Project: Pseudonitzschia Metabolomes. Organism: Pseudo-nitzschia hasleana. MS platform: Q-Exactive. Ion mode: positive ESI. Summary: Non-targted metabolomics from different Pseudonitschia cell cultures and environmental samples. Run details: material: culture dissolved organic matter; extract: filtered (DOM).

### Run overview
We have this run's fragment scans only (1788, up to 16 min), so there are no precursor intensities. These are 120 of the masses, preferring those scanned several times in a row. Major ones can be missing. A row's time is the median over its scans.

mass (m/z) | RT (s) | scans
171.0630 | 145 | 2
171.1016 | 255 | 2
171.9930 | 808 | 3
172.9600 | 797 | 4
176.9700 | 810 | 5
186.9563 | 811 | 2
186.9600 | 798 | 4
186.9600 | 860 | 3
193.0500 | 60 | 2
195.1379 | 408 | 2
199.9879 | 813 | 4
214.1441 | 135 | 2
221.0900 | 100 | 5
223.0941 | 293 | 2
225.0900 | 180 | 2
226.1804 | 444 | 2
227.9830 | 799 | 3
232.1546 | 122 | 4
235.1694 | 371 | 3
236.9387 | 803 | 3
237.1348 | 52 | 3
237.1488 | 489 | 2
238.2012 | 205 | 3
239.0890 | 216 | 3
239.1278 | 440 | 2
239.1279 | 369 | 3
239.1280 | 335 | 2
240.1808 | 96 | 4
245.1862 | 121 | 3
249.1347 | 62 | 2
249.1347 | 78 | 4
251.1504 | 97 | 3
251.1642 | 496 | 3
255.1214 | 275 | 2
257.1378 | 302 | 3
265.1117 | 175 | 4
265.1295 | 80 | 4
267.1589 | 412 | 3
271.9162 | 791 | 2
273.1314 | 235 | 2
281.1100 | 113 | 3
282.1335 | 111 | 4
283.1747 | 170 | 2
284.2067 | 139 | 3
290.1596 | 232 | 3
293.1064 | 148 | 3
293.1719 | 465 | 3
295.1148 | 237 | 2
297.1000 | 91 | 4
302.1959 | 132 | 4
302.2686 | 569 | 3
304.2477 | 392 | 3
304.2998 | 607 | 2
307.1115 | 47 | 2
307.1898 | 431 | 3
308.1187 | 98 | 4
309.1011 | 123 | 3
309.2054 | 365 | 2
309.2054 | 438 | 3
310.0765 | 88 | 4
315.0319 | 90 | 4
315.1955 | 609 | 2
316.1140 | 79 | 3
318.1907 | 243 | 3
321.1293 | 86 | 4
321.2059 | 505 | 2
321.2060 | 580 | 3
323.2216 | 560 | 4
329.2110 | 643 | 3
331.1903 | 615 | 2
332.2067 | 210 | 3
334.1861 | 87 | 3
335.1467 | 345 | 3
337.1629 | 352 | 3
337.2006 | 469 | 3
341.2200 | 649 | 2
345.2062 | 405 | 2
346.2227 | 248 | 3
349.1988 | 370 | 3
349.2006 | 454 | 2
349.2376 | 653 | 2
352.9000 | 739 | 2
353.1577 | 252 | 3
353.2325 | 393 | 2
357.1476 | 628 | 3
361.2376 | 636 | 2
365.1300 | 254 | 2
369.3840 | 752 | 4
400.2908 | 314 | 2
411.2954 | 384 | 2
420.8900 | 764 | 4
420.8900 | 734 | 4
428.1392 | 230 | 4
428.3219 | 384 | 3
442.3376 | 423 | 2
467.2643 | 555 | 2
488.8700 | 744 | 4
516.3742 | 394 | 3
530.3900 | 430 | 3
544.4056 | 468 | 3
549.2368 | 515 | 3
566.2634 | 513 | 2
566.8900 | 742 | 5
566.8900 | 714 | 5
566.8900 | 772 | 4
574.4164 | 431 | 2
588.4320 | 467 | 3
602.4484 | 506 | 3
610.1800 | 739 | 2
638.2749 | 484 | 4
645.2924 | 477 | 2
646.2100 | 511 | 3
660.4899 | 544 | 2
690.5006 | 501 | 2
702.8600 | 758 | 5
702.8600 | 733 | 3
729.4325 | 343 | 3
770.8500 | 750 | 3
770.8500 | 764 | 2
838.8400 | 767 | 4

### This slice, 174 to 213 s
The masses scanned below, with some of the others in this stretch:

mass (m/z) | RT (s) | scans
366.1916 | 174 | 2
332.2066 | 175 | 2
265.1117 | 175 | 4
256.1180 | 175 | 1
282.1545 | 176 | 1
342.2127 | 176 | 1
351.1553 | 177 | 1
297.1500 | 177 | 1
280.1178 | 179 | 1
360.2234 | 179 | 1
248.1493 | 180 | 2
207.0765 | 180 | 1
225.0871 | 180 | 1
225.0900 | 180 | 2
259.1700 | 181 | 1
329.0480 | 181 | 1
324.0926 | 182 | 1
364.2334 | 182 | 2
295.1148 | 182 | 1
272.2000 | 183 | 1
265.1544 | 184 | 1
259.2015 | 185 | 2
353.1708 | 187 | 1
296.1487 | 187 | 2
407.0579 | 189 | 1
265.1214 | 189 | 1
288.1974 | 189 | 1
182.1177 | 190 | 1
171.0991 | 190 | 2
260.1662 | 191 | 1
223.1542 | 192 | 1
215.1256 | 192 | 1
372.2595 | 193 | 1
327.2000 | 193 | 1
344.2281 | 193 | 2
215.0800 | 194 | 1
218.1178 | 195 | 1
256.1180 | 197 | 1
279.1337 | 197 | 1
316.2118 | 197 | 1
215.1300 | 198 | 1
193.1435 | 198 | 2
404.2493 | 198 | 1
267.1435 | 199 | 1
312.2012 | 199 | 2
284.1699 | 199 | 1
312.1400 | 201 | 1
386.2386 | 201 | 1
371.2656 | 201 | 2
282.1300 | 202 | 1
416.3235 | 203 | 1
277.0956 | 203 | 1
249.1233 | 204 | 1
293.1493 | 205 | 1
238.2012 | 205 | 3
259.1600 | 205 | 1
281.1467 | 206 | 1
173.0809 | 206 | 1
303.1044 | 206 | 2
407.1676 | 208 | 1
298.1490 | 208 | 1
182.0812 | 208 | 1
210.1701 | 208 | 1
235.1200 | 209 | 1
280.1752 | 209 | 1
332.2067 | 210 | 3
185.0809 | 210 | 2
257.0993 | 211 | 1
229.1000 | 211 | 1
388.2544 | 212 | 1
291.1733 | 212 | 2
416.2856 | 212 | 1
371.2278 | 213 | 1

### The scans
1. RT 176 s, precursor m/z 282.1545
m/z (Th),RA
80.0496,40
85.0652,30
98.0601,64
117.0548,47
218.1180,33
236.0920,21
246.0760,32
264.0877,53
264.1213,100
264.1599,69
Low-mass fragments fit 117.0548 C5H9O3+, 85.0652 C5H9O+, 80.0496 C5H6N+.

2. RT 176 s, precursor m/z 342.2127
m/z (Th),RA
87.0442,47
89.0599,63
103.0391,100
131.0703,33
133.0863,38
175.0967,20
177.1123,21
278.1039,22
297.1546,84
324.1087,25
[M+NH4]+ of C14H28O8; a weak lead is CCOC(=O)COCCOCCOCCOCCOCCO or something close to it. (p = 0.50).
Annotated peaks:
- 87.0442 C4H7O2+
- 89.0599 C4H9O2+
- 103.0391 C4H7O3+
- 131.0703 C6H11O3+
- 133.0863 C6H13O3+
- 175.0967 C8H15O4+
- 177.1123 C8H17O4+
- 297.1546 C12H25O8+
Candidates for C14H28O8 [M+NH4]+, with the chance of each:
- CCOC(=O)COCCOCCOCCOCCOCCO, p=42%
- not listed, p=58%

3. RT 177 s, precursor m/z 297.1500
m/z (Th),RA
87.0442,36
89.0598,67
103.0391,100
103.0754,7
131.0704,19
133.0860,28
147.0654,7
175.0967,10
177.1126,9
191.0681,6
Reads as magnesium adduct ion (MgC10H24N3O4Na+). (p = 0.57)

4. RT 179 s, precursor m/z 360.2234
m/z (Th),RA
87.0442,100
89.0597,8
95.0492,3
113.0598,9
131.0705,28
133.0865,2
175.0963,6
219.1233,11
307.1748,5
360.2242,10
Best ion formula, uncertain: C14H34NO9+. This ion alone may not settle the call. (p = 0.73).
Annotated peaks:
- 87.0442 C4H7O2+
- 89.0597 C4H9O2+
- 113.0598 C6H9O2+
- 131.0705 C6H11O3+
- 175.0963 C8H15O4+
- 307.1748 C14H27O7+
- 360.2242 precursor

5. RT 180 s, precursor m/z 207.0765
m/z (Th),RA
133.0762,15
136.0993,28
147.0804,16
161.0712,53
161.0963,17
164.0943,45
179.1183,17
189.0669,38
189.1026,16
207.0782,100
Mass differences fit H2O to 189.0669, CH2O2 to 161.0712, C2H2O3 to 133.0762. Low-mass fragments fit 133.0762 C8H9N2+.

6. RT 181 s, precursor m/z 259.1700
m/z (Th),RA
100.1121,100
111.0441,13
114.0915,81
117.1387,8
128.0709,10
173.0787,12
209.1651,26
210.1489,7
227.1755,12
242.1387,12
Low-mass fragments fit 117.1387 C6H17N2+, 111.0441 C6H7O2+, 100.1121 C6H14N+.

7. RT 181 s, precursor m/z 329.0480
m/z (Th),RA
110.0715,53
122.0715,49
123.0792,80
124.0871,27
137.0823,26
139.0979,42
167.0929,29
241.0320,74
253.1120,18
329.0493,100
The ion is C11H14NaO10+. This ion alone may not settle the call.

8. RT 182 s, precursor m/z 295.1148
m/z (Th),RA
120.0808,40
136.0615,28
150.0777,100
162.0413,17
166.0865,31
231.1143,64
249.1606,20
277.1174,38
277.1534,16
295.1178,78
Low-mass fragments fit 162.0413 C6H4N5O+, 150.0777 C6H8N5+, 120.0808 C8H10N+.

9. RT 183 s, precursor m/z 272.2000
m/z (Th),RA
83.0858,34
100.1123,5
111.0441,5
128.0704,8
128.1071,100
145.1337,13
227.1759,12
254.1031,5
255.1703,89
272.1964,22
Low-mass fragments fit 128.1071 C7H14NO+, 100.1123 C6H14N+, 83.0858 C6H11+.

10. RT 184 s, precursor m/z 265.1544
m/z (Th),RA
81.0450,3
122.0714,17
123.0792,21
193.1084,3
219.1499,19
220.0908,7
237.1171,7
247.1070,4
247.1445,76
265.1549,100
Best ion formula, uncertain: C14H21N2O3+. (p = 0.69).
Annotated peaks:
- 219.1499 C13H19N2O+
- 247.1445 C14H19N2O2+
- 265.1549 precursor

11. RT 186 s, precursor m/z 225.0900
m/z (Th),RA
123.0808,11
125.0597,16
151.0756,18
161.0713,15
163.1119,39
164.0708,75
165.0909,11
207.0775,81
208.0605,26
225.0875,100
Best ion formula, uncertain: C10H13N2O4+. (p = 0.85).
Annotated peaks:
- 123.0808 C8H11O+
- 125.0597 C7H9O2+
- 151.0756 C9H11O2+
- 161.0713 C9H9N2O+
- 164.0708 C9H10NO2+
- 207.0775 C10H11N2O3+
- 208.0605 C10H10NO4+
- 225.0875 precursor

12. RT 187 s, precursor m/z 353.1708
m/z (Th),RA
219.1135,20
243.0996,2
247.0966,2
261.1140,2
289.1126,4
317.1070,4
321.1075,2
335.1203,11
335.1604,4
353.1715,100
C17H25N2O6+; most likely C17H24N2O6 as [M+H]+. No structure assigned. A better scan would help confirm this. (p = 0.76).
Annotated peaks:
- 219.1135 C12H15N2O2+
- 247.0966 C14H15O4+
- 335.1604 C17H23N2O5+
- 353.1715 precursor

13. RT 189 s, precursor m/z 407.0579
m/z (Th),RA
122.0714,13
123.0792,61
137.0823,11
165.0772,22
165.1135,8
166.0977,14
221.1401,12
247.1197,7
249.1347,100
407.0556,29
Low-mass fragments fit 166.0977 C8H12N3O+, 165.1135 C8H13N4+, 137.0823 C6H9N4+, 122.0714 C6H8N3+.

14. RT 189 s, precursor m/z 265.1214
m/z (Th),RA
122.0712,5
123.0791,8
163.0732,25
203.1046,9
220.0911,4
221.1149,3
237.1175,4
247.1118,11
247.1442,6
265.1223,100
Best ion formula, uncertain: C10H21N2O4S+. The call may need more than this one scan.

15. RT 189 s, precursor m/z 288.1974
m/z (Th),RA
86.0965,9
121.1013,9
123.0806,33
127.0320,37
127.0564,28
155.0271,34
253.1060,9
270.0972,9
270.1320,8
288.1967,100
Low-mass fragments fit 123.0806 C8H11O+, 121.1013 C9H13+, 86.0965 C5H12N+.

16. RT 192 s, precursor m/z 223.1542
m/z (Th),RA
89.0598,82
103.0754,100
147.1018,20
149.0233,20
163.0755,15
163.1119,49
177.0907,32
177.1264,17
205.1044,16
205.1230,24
[M+H]+ of C10H22O5; a weak lead is Tetraglyme, COCCOCCOCCOCCOC or something close to it. (p = 0.67).
Annotated peaks:
- 89.0598 C4H9O2+
- 103.0754 C5H11O2+
- 147.1018 C7H15O3+
Candidates for C10H22O5 [M+H]+, with the chance of each:
- Tetraglyme, COCCOCCOCCOCCOC, p=19%
- not listed, p=81%

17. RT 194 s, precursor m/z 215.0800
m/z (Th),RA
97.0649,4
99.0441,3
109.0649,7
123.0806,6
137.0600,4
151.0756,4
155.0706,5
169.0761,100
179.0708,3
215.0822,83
C12H11N2O2+; most likely C12H10N2O2 as [M+H]+. No structure assigned. (p = 0.82).
Annotated peaks:
- 169.0761 C11H9N2+
- 215.0822 precursor

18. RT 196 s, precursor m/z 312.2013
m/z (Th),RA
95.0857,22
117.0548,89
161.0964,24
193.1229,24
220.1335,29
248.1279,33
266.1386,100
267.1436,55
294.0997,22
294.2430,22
C13H30NO7+; most likely C13H26O7 as [M+NH4]+. No structure assigned. (p = 0.98).
Annotated peaks:
- 95.0857 C7H11+
- 117.0548 C5H9O3+
- 161.0964 C11H13O+
- 193.1229 C12H17O2+
- 267.1436 C11H23O7+
Candidates for C13H26O7 [M+NH4]+, with the chance of each:
- CCOCCOCCOCCOCCOCC(=O)OC, p=11%
- not listed, p=89%

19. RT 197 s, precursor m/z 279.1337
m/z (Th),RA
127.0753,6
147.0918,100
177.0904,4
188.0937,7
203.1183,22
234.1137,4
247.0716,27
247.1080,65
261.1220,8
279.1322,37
[M+H]+ of C14H18N2O4; best candidate, uncertain: alpha-ribazole, Cc1cc2ncn(C3OC(CO)C(O)C3O)c2cc1C. (p = 0.67). Class: Nucleoside and nucleotide analogues.
Annotated peaks:
- 127.0753 C7H11O2+
- 147.0918 C9H11N2+
- 203.1183 C12H15N2O+
- 247.1080 C13H15N2O3+
- 279.1322 precursor
Candidates for C14H18N2O4 [M+H]+, with the chance of each:
- alpha-ribazole, Cc1cc2ncn(C3OC(CO)C(O)C3O)c2cc1C, p=67%
- not listed, p=33%

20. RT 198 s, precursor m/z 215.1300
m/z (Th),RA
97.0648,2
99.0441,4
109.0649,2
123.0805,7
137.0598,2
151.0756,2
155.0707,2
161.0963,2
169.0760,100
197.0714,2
Ranked ion formulas (unconfirmed): C12H15N4+, score 0.23.

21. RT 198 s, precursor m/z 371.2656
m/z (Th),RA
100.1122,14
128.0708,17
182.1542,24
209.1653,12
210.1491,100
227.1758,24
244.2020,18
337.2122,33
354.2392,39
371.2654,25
Likely N'-[6-[(6-amino-6-oxohexanoyl)amino]hexyl]hexanediamide, NC(=O)CCCCC(=O)NCCCCCCNC(=O)CCCCC(N)=O (C18H34N4O4, [M+H]+). (p = 0.76).
Annotated peaks:
- 100.1122 C6H14N+
- 128.0708 C6H10NO2+ (piece *C(=O)CCCCC(N)=O)
- 182.1542 C11H20NO+
- 209.1653 C12H21N2O+
- 210.1491 C12H20NO2+
- 227.1758 C12H23N2O2+ (piece *CCCCCCNC(=O)CCCCC(N)=O)
- 244.2020 C12H26N3O2+ (piece *NCCCCCCNC(=O)CCCCC(N)=O)
- 354.2392 C18H32N3O4+
- 371.2654 precursor
Candidates for C18H34N4O4 [M+H]+, with the chance of each:
- N'-[6-[(6-amino-6-oxohexanoyl)amino]hexyl]hexanediamide, NC(=O)CCCCC(=O)NCCCCCCNC(=O)CCCCC(N)=O, p=76%
- not listed, p=24%

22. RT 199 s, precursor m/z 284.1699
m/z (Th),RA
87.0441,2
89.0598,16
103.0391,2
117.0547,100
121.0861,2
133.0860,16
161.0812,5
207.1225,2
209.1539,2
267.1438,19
[M+NH4]+ of C11H22O7; best candidate, uncertain: COC(=O)COCCOCCOCCOCCO. (p = 0.69). Class: Carboxylic acids and derivatives.
Annotated peaks:
- 89.0598 C4H9O2+
- 117.0547 C5H9O3+
- 133.0860 C6H13O3+
- 267.1438 C11H23O7+
Candidates for C11H22O7 [M+NH4]+, with the chance of each:
- COC(=O)COCCOCCOCCOCCO, p=69%
- not listed, p=31%

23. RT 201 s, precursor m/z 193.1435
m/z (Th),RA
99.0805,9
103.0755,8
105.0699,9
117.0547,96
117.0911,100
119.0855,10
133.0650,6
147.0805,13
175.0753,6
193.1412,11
C9H21O4+; most likely C9H20O4 as [M+H]+. No structure assigned.

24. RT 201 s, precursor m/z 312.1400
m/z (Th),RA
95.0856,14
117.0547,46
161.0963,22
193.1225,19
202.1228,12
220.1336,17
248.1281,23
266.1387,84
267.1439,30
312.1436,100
Low-mass fragments fit 117.0547 C5H9O3+, 95.0856 C7H11+.

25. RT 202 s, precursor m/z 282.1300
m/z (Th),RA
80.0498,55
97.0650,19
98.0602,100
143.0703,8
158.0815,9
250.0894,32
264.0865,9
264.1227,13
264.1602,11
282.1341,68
Low-mass fragments fit 158.0815 C7H12NO3+, 143.0703 C7H11O3+, 98.0602 C5H8NO+, 97.0650 C6H9O+, 80.0498 C5H6N+.

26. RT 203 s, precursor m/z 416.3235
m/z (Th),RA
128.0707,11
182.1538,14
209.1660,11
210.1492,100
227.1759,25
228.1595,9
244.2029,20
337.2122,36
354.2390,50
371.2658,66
Mass differences fit C2H7N to 371.2658. Low-mass fragments fit 128.0707 C6H10NO2+.

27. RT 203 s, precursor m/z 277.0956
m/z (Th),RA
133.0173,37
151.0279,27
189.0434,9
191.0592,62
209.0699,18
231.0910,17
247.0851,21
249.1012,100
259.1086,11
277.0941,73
Reads as calcium adduct ion (CaC10H21O6+). (p = 0.94)

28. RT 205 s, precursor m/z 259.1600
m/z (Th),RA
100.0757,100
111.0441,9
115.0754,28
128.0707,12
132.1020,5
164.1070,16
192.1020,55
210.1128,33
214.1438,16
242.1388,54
Low-mass fragments fit 100.0757 C5H10NO+.

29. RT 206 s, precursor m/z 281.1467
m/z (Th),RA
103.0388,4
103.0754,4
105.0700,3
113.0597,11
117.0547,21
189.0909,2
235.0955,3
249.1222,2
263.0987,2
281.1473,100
Best ion formula, uncertain: C12H22N2NaO4+. This ion alone may not settle the call. (p = 0.81).
Annotated peaks:
- 103.0388 C4H7O3+
- 103.0754 C5H11O2+
- 105.0700 C8H9+
- 113.0597 C6H9O2+
- 117.0547 C5H9O3+
- 189.0909 C12H13O2+
- 235.0955 C11H16NaO4+
- 249.1222 C11H18N2NaO3+
- 281.1473 precursor

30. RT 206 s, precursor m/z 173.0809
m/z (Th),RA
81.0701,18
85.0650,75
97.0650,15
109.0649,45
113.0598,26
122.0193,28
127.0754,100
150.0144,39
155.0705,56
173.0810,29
The ion is C8H13O4+. (p = 1.00).
Annotated peaks:
- 81.0701 C6H9+
- 85.0650 C5H9O+
- 97.0650 C6H9O+
- 109.0649 C7H9O+
- 113.0598 C6H9O2+
- 127.0754 C7H11O2+
- 155.0705 C8H11O3+
- 173.0810 precursor

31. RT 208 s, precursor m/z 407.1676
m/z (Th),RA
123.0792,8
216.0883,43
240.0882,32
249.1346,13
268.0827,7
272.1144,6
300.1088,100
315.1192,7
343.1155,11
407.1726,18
No annotation.

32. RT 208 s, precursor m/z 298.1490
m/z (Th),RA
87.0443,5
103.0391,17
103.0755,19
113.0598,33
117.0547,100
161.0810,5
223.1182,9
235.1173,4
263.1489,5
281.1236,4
[M+NH4]+ of C11H20O8; best candidate, uncertain: COC(=O)COCCOCCOCCOCC(=O)O. (p = 0.55). Class: Carboxylic acids and derivatives.
Annotated peaks:
- 87.0443 C4H7O2+
- 103.0391 C4H7O3+
- 103.0755 C5H11O2+
- 113.0598 C6H9O2+
- 117.0547 C5H9O3+
- 161.0810 C7H13O4+
- 223.1182 C9H19O6+
- 235.1173 C10H19O6+
- 281.1236 C11H21O8+
Candidates for C11H20O8 [M+NH4]+, with the chance of each:
- COC(=O)COCCOCCOCCOCC(=O)O, p=55%
- not listed, p=45%

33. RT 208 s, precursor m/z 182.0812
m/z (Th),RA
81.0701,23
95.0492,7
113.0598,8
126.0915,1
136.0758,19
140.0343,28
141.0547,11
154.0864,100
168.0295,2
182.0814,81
The ion is C9H12NO3+. (p = 0.99).
Annotated peaks:
- 81.0701 C6H9+
- 95.0492 C6H7O+
- 113.0598 C6H9O2+
- 136.0758 C8H10NO+
- 140.0343 C6H6NO3+
- 141.0547 C7H9O3+
- 154.0864 C8H12NO2+
- 182.0814 precursor

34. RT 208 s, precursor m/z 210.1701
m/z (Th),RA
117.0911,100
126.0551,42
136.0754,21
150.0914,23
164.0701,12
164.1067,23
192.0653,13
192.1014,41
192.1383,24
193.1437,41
The ion is C9H24NO4+. A better scan would help confirm this.

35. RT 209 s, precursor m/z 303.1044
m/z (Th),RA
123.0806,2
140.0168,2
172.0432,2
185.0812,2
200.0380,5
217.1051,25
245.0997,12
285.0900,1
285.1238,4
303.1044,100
Appears at about the same time as scan 32, and the two masses fit one molecule, C11H20O8, as [M+NH4]+ there and [M+Na]+ here. Going by this scan only: Mass differences fit C3H2O3 to 217.1051. Low-mass fragments fit 123.0806 C8H11O+. Ranked ion formulas (unconfirmed): C11H20NaO8+, score 0.12.

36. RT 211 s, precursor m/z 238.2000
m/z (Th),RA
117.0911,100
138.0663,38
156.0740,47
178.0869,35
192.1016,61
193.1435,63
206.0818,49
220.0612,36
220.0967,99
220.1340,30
Not annotated.

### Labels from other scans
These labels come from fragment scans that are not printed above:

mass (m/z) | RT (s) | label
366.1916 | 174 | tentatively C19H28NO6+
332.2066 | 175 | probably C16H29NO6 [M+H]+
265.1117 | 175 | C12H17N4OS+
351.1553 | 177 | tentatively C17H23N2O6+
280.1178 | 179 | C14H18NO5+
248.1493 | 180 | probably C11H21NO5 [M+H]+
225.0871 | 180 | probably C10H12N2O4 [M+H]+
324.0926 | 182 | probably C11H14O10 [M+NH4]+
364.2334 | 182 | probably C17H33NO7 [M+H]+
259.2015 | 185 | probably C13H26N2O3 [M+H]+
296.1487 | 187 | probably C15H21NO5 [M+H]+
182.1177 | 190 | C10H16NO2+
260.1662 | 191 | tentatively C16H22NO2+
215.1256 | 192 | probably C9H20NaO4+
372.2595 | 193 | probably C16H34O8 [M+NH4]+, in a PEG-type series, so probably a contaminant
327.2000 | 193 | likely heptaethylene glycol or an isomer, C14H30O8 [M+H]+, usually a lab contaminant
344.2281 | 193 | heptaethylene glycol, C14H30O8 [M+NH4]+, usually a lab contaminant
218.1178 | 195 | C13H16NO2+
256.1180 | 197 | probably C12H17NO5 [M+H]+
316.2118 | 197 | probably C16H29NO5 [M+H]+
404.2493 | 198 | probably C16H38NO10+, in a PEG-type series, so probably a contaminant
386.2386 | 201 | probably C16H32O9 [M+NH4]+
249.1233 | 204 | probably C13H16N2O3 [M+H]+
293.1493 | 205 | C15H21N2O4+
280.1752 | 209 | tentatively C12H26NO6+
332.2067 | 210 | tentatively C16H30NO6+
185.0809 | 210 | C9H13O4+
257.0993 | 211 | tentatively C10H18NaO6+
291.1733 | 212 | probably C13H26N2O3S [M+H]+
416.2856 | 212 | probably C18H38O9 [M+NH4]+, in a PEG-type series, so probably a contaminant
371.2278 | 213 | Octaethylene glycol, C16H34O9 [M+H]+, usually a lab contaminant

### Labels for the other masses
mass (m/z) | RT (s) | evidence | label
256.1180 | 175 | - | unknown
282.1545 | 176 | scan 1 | unknown
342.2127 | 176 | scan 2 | tentatively CCOC(=O)COCCOCCOCCOCCOCCO or an isomer, C14H28O8 [M+NH4]+, usually a lab contaminant
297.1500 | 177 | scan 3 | probably a magnesium adduct ion
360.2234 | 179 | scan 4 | tentatively C14H34NO9+, in a PEG-type series, so probably a contaminant
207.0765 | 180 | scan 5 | unknown
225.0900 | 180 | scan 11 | tentatively C10H13N2O4+
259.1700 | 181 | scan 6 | unknown
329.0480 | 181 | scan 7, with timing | probably [M+Na]+ of the molecule that gives 324.0926 (C11H14O10)
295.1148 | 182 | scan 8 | unknown
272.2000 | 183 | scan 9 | unknown
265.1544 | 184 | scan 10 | tentatively C14H21N2O3+
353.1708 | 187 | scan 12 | probably C17H24N2O6 [M+H]+
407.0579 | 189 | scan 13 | unknown
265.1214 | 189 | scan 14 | tentatively C10H21N2O4S+
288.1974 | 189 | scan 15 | unknown
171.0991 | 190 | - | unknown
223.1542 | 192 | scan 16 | tentatively Tetraglyme or an isomer, C10H22O5 [M+H]+, usually a lab contaminant
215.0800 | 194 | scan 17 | probably C12H10N2O2 [M+H]+
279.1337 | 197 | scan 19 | tentatively alpha-ribazole, C14H18N2O4 [M+H]+
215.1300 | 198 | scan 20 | unknown
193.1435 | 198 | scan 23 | probably C9H20O4 [M+H]+
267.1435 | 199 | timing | probably [M+H]+ of the molecule that gives 284.1699 (tentatively COC(=O)COCCOCCOCCOCCO), usually a lab contaminant
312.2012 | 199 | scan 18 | probably C13H26O7 [M+NH4]+
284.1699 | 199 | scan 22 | tentatively COC(=O)COCCOCCOCCOCCO, C11H22O7 [M+NH4]+, usually a lab contaminant
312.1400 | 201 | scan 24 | unknown
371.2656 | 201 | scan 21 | likely N'-[6-[(6-amino-6-oxohexanoyl)amino]hexyl]hexanediamide, C18H34N4O4 [M+H]+, usually a lab contaminant
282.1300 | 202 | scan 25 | unknown
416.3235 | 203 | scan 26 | unknown
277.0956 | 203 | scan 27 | probably a calcium adduct ion
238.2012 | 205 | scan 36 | unknown
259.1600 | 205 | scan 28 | unknown
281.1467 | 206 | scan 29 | tentatively C12H22N2NaO4+
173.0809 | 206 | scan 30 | C8H13O4+
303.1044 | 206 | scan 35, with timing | probably [M+Na]+ of the molecule that gives 298.1490 (tentatively COC(=O)COCCOCCOCCOCC(=O)O), usually a lab contaminant
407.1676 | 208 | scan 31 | unknown
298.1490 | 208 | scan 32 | tentatively COC(=O)COCCOCCOCCOCC(=O)O, C11H20O8 [M+NH4]+, usually a lab contaminant
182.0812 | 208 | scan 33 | C9H12NO3+
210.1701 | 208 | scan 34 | probably C9H24NO4+
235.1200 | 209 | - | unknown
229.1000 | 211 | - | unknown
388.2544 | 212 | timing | probably [M+NH4]+ of the molecule that gives 371.2278 (Octaethylene glycol), usually a lab contaminant

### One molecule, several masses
- At 182 s, 2 masses probably come from one molecule, C11H14O10: 324.0926 [M+NH4]+ and 329.0480 [M+Na]+.
- At 199 s, 2 masses probably come from one molecule, tentatively COC(=O)COCCOCCOCCOCCO (C11H22O7), usually a lab contaminant: 284.1699 [M+NH4]+ and 267.1435 [M+H]+.
- At 208 s, 2 masses probably come from one molecule, tentatively COC(=O)COCCOCCOCCOCC(=O)O (C11H20O8), usually a lab contaminant: 298.1490 [M+NH4]+ and 303.1044 [M+Na]+.
- At 213 s, 2 masses probably come from one molecule, Octaethylene glycol (C16H34O9), usually a lab contaminant: 371.2278 [M+H]+ and 388.2544 [M+NH4]+.